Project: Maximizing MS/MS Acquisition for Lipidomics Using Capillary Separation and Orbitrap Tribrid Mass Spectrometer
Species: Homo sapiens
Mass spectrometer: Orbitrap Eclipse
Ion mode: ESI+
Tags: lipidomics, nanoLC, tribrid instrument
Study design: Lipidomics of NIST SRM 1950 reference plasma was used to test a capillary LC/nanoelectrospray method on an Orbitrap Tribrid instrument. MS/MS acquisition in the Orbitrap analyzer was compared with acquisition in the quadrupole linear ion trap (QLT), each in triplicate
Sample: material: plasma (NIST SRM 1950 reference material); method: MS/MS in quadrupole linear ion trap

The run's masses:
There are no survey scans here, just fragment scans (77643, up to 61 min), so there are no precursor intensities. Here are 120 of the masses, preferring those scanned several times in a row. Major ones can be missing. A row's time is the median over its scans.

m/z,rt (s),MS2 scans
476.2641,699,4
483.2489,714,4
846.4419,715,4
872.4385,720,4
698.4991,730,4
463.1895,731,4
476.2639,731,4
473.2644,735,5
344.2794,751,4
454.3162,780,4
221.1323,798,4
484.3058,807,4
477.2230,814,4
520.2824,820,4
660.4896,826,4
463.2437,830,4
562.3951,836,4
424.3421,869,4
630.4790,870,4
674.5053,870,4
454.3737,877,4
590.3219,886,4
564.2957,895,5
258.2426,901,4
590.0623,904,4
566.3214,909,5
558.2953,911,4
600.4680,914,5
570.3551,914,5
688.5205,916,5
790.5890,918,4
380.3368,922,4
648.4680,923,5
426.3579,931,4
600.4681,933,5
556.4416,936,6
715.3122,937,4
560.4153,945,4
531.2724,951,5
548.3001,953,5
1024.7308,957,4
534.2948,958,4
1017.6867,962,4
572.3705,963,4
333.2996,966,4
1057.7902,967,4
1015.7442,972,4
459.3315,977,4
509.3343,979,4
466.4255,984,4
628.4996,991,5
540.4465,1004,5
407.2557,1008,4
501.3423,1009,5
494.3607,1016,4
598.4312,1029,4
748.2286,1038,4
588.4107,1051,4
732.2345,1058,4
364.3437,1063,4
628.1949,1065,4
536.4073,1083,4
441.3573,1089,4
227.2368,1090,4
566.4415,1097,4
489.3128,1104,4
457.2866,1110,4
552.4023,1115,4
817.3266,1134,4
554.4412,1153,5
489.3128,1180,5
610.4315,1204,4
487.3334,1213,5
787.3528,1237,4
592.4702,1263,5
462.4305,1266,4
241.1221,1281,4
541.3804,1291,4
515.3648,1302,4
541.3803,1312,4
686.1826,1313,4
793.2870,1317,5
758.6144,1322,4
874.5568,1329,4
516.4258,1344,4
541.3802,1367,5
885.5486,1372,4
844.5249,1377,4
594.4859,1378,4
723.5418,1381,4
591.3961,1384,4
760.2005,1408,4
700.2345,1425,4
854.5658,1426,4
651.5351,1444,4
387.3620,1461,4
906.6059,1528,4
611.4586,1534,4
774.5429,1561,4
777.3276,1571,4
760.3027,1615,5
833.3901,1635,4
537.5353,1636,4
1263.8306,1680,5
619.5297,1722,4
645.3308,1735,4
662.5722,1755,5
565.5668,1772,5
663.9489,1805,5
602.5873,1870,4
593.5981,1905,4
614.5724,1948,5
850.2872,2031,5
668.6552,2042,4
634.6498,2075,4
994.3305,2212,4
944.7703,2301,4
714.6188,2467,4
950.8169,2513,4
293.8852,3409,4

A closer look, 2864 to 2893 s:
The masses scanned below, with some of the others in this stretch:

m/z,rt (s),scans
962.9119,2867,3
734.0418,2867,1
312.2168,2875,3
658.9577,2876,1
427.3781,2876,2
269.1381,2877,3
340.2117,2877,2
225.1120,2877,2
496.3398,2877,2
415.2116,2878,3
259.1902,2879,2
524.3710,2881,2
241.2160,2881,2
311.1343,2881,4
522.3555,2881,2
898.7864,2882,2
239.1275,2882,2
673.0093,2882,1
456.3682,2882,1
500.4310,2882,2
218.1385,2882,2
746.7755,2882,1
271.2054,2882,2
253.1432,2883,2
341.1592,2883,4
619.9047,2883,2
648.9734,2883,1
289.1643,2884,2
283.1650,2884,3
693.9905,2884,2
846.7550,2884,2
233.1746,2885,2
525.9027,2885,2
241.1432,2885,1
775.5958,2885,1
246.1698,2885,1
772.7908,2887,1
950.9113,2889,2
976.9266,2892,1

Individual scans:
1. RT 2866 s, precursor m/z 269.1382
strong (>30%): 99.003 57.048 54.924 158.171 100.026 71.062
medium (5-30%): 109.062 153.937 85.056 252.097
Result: Unknown.

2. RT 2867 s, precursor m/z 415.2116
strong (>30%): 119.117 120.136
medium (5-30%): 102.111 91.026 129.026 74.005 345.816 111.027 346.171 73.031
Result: Ion formula probably C24H31O6+. This scan alone may not settle the call. Some main peaks are unassigned, so the spectrum may be mixed.

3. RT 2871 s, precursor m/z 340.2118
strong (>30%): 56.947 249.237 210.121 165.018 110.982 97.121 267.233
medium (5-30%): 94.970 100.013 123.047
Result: Ion formula probably C18H30NO5+.

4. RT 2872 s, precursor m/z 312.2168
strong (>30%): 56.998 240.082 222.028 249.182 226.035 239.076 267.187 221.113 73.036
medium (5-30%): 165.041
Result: Ion formula probably C17H30NO4+. This scan alone may not settle the call. Some main peaks are unassigned, so the spectrum may be mixed.

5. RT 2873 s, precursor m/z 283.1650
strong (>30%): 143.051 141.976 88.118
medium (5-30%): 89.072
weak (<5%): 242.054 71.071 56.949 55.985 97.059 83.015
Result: Ion formula probably C14H23N2O4+. This scan alone may not settle the call. Some main peaks are unassigned, so the spectrum may be mixed.

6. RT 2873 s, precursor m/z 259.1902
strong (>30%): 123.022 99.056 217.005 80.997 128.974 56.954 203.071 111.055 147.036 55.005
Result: Ion formula probably C14H27O4+. Some main peaks are unassigned, so the spectrum may be mixed.

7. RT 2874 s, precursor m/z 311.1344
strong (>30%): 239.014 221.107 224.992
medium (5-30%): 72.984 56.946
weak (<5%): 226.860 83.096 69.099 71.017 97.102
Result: Likely siloxane background ion. This scan alone may not settle the call.

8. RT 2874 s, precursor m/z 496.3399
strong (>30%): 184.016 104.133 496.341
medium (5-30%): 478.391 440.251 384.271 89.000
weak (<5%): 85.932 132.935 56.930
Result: Ion formula probably C24H51NO7P+.
Peak formulas, by exact mass:
184.016 C7H7NO3P+
496.341 precursor

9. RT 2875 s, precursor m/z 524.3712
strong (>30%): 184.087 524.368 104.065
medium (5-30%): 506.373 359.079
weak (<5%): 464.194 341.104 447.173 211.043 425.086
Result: Ion formula probably C26H55NO7P+.
Peak formulas, by exact mass:
184.087 C13H12O+•
524.368 precursor

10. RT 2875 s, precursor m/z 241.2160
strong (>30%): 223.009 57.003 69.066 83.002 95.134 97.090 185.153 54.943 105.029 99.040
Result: Losses from the precursor: C4H8 to 185.153.

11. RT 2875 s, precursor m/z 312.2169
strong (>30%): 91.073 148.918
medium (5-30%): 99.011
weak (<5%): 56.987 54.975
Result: Ion formula probably C17H30NO4+. Some main peaks are unassigned, so the spectrum may be mixed.

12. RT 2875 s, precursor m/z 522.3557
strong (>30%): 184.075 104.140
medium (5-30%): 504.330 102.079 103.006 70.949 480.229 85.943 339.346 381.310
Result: Ion formula C26H53NO7P+; adduct and structure open.

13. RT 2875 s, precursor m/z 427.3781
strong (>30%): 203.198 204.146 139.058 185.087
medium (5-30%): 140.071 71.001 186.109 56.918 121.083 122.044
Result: Ion formula C26H51O4+; adduct and structure open. This scan alone may not settle the call. Some main peaks are unassigned, so the spectrum may be mixed.

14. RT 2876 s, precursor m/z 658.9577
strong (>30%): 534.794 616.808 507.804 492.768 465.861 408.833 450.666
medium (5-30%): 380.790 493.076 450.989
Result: Likely inorganic or metal-containing ion.

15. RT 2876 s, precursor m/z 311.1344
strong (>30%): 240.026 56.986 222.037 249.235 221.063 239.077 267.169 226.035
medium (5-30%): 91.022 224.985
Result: Likely siloxane background ion. This scan alone may not settle the call.

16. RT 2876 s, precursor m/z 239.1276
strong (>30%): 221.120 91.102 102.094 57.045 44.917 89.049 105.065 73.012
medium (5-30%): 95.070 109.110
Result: Ion formula probably C13H19O4+. Some main peaks are unassigned, so the spectrum may be mixed.

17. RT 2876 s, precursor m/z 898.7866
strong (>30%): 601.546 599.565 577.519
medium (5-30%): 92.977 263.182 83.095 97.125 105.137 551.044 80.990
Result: Ion formula probably C57H104NO6+.

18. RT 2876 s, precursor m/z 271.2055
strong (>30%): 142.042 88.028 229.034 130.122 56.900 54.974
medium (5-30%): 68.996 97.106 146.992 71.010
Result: Unassigned.

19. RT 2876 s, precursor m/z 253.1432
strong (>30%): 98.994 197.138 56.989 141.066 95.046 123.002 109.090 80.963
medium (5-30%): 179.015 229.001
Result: No confident match or formula.

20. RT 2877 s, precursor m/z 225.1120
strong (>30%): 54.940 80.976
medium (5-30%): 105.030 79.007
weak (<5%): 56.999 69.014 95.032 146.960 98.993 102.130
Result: Ion formula C12H17O4+; adduct and structure open. This scan alone may not settle the call. Some main peaks are unassigned, so the spectrum may be mixed.

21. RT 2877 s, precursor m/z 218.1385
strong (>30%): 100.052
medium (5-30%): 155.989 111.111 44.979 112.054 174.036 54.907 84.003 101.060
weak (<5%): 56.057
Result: Ion formula C10H20NO4+; adduct and structure open.
Peak formulas, by exact mass:
101.060 C5H9O2+ loss of C5H11NO2

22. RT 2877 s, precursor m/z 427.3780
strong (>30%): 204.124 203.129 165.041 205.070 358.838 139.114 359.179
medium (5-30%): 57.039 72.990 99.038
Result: Ion formula C26H51O4+; adduct and structure open. This scan alone may not settle the call. Some main peaks are unassigned, so the spectrum may be mixed.

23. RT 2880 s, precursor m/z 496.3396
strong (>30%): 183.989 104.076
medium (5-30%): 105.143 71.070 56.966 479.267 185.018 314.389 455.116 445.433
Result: Ion formula C24H51NO7P+; adduct and structure open. This scan alone may not settle the call.

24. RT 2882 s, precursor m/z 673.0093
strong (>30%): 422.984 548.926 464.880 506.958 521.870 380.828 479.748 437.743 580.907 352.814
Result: Likely inorganic or metal-containing ion.

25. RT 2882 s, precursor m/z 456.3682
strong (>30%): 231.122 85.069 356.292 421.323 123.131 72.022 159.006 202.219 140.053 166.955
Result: Ion formula probably C26H50NO5+. Some main peaks are unassigned, so the spectrum may be mixed.

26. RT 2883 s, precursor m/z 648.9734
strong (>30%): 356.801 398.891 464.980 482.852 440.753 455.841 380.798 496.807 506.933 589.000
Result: Likely inorganic or metal-containing ion.

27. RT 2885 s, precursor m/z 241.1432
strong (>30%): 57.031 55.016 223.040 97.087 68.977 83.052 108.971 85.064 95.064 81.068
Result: No annotation.

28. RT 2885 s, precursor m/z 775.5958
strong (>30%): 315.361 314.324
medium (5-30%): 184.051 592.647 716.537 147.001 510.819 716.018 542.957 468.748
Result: Ion formula probably C42H84N2O8P+. Some main peaks are unassigned, so the spectrum may be mixed.

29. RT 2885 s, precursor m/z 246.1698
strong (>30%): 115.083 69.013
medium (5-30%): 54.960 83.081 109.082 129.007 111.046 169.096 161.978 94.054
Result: Ion formula probably C12H24NO4+. Some main peaks are unassigned, so the spectrum may be mixed.

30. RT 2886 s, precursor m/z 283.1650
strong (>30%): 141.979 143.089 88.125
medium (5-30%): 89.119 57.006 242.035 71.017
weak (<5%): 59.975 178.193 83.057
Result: Ion formula probably C14H23N2O4+. This scan alone may not settle the call. Some main peaks are unassigned, so the spectrum may be mixed.

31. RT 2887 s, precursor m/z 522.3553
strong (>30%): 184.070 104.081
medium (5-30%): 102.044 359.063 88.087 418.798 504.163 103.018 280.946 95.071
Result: Ion formula probably C26H53NO7P+.

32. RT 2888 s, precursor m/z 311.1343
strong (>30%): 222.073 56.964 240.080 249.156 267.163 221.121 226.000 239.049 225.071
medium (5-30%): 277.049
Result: Likely siloxane background ion. This scan alone may not settle the call.

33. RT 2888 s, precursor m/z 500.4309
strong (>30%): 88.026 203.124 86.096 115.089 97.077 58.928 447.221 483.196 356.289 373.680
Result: Unassigned.

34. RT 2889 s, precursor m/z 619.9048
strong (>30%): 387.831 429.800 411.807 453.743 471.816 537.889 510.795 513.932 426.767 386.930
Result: Likely inorganic or metal-containing ion.

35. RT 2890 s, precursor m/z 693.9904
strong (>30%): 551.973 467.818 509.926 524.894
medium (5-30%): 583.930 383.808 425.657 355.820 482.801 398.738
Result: Likely inorganic or metal-containing ion.

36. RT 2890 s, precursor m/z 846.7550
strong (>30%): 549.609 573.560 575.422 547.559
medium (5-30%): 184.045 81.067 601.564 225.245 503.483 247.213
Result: Ion formula probably C53H100NO6+.

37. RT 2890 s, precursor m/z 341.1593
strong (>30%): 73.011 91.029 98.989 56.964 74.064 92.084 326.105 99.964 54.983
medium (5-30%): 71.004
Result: No annotation.

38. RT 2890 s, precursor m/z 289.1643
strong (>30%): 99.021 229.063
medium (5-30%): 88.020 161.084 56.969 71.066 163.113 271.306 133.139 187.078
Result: No annotation.

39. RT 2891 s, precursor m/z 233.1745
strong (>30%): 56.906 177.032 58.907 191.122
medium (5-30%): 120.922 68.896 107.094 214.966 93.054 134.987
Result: Unassigned.

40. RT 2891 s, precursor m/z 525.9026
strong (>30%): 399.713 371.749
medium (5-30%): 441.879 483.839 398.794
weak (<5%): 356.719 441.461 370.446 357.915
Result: Likely inorganic or metal-containing ion.

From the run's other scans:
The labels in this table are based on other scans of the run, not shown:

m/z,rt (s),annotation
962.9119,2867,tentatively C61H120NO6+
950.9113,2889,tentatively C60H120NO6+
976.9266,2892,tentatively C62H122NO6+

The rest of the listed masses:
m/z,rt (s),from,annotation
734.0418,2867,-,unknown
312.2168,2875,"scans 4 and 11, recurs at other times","tentatively C17H30NO4+ (the spectrum may be mixed) (perhaps background, or a peak's tail)"
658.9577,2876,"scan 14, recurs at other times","probably an inorganic or metal-containing ion (perhaps background, or a peak's tail)"
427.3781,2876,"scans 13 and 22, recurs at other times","probably C26H51O4+ (the spectrum may be mixed) (perhaps background, or a peak's tail)"
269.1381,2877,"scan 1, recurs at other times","unknown (perhaps background, or a peak's tail)"
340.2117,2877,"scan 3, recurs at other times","tentatively C18H30NO5+ (perhaps background, or a peak's tail)"
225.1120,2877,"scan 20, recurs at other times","probably C12H17O4+ (the spectrum may be mixed) (perhaps background, or a peak's tail)"
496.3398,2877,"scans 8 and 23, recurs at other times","tentatively C24H51NO7P+ (perhaps background, or a peak's tail)"
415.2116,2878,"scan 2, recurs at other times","tentatively C24H31O6+ (the spectrum may be mixed) (perhaps background, or a peak's tail)"
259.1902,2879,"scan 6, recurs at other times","tentatively C14H27O4+ (the spectrum may be mixed) (perhaps background, or a peak's tail)"
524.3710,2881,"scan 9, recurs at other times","tentatively C26H55NO7P+ (perhaps background, or a peak's tail)"
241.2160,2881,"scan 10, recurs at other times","unknown (perhaps background, or a peak's tail)"
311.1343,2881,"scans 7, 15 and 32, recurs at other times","probably a siloxane background ion (perhaps background, or a peak's tail)"
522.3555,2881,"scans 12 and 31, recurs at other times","probably C26H53NO7P+ (perhaps background, or a peak's tail)"
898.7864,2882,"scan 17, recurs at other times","tentatively C57H104NO6+ (perhaps background, or a peak's tail)"
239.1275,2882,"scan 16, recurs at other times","tentatively C13H19O4+ (the spectrum may be mixed) (perhaps background, or a peak's tail)"
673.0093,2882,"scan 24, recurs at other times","probably an inorganic or metal-containing ion (perhaps background, or a peak's tail)"
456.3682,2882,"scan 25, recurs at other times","tentatively C26H50NO5+ (the spectrum may be mixed) (perhaps background, or a peak's tail)"
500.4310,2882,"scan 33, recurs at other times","unknown (perhaps background, or a peak's tail)"
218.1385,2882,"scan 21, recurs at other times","C10H20NO4+ (perhaps background, or a peak's tail)"
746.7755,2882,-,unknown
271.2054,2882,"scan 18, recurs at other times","unknown (perhaps background, or a peak's tail)"
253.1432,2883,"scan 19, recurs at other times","unknown (perhaps background, or a peak's tail)"
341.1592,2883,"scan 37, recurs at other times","unknown (perhaps background, or a peak's tail)"
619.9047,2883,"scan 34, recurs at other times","probably an inorganic or metal-containing ion (perhaps background, or a peak's tail)"
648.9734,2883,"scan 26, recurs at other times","probably an inorganic or metal-containing ion (perhaps background, or a peak's tail)"
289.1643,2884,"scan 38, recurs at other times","unknown (perhaps background, or a peak's tail)"
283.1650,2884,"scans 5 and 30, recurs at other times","tentatively C14H23N2O4+ (the spectrum may be mixed) (perhaps background, or a peak's tail)"
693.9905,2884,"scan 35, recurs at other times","probably an inorganic or metal-containing ion (perhaps background, or a peak's tail)"
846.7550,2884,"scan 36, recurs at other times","tentatively C53H100NO6+ (perhaps background, or a peak's tail)"
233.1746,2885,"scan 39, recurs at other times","unknown (perhaps background, or a peak's tail)"
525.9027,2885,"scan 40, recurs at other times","probably an inorganic or metal-containing ion (perhaps background, or a peak's tail)"
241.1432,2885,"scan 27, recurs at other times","unknown (perhaps background, or a peak's tail)"
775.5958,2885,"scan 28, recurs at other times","tentatively C42H84N2O8P+ (the spectrum may be mixed) (perhaps background, or a peak's tail)"
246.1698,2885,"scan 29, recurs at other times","tentatively C12H24NO4+ (the spectrum may be mixed) (perhaps background, or a peak's tail)"
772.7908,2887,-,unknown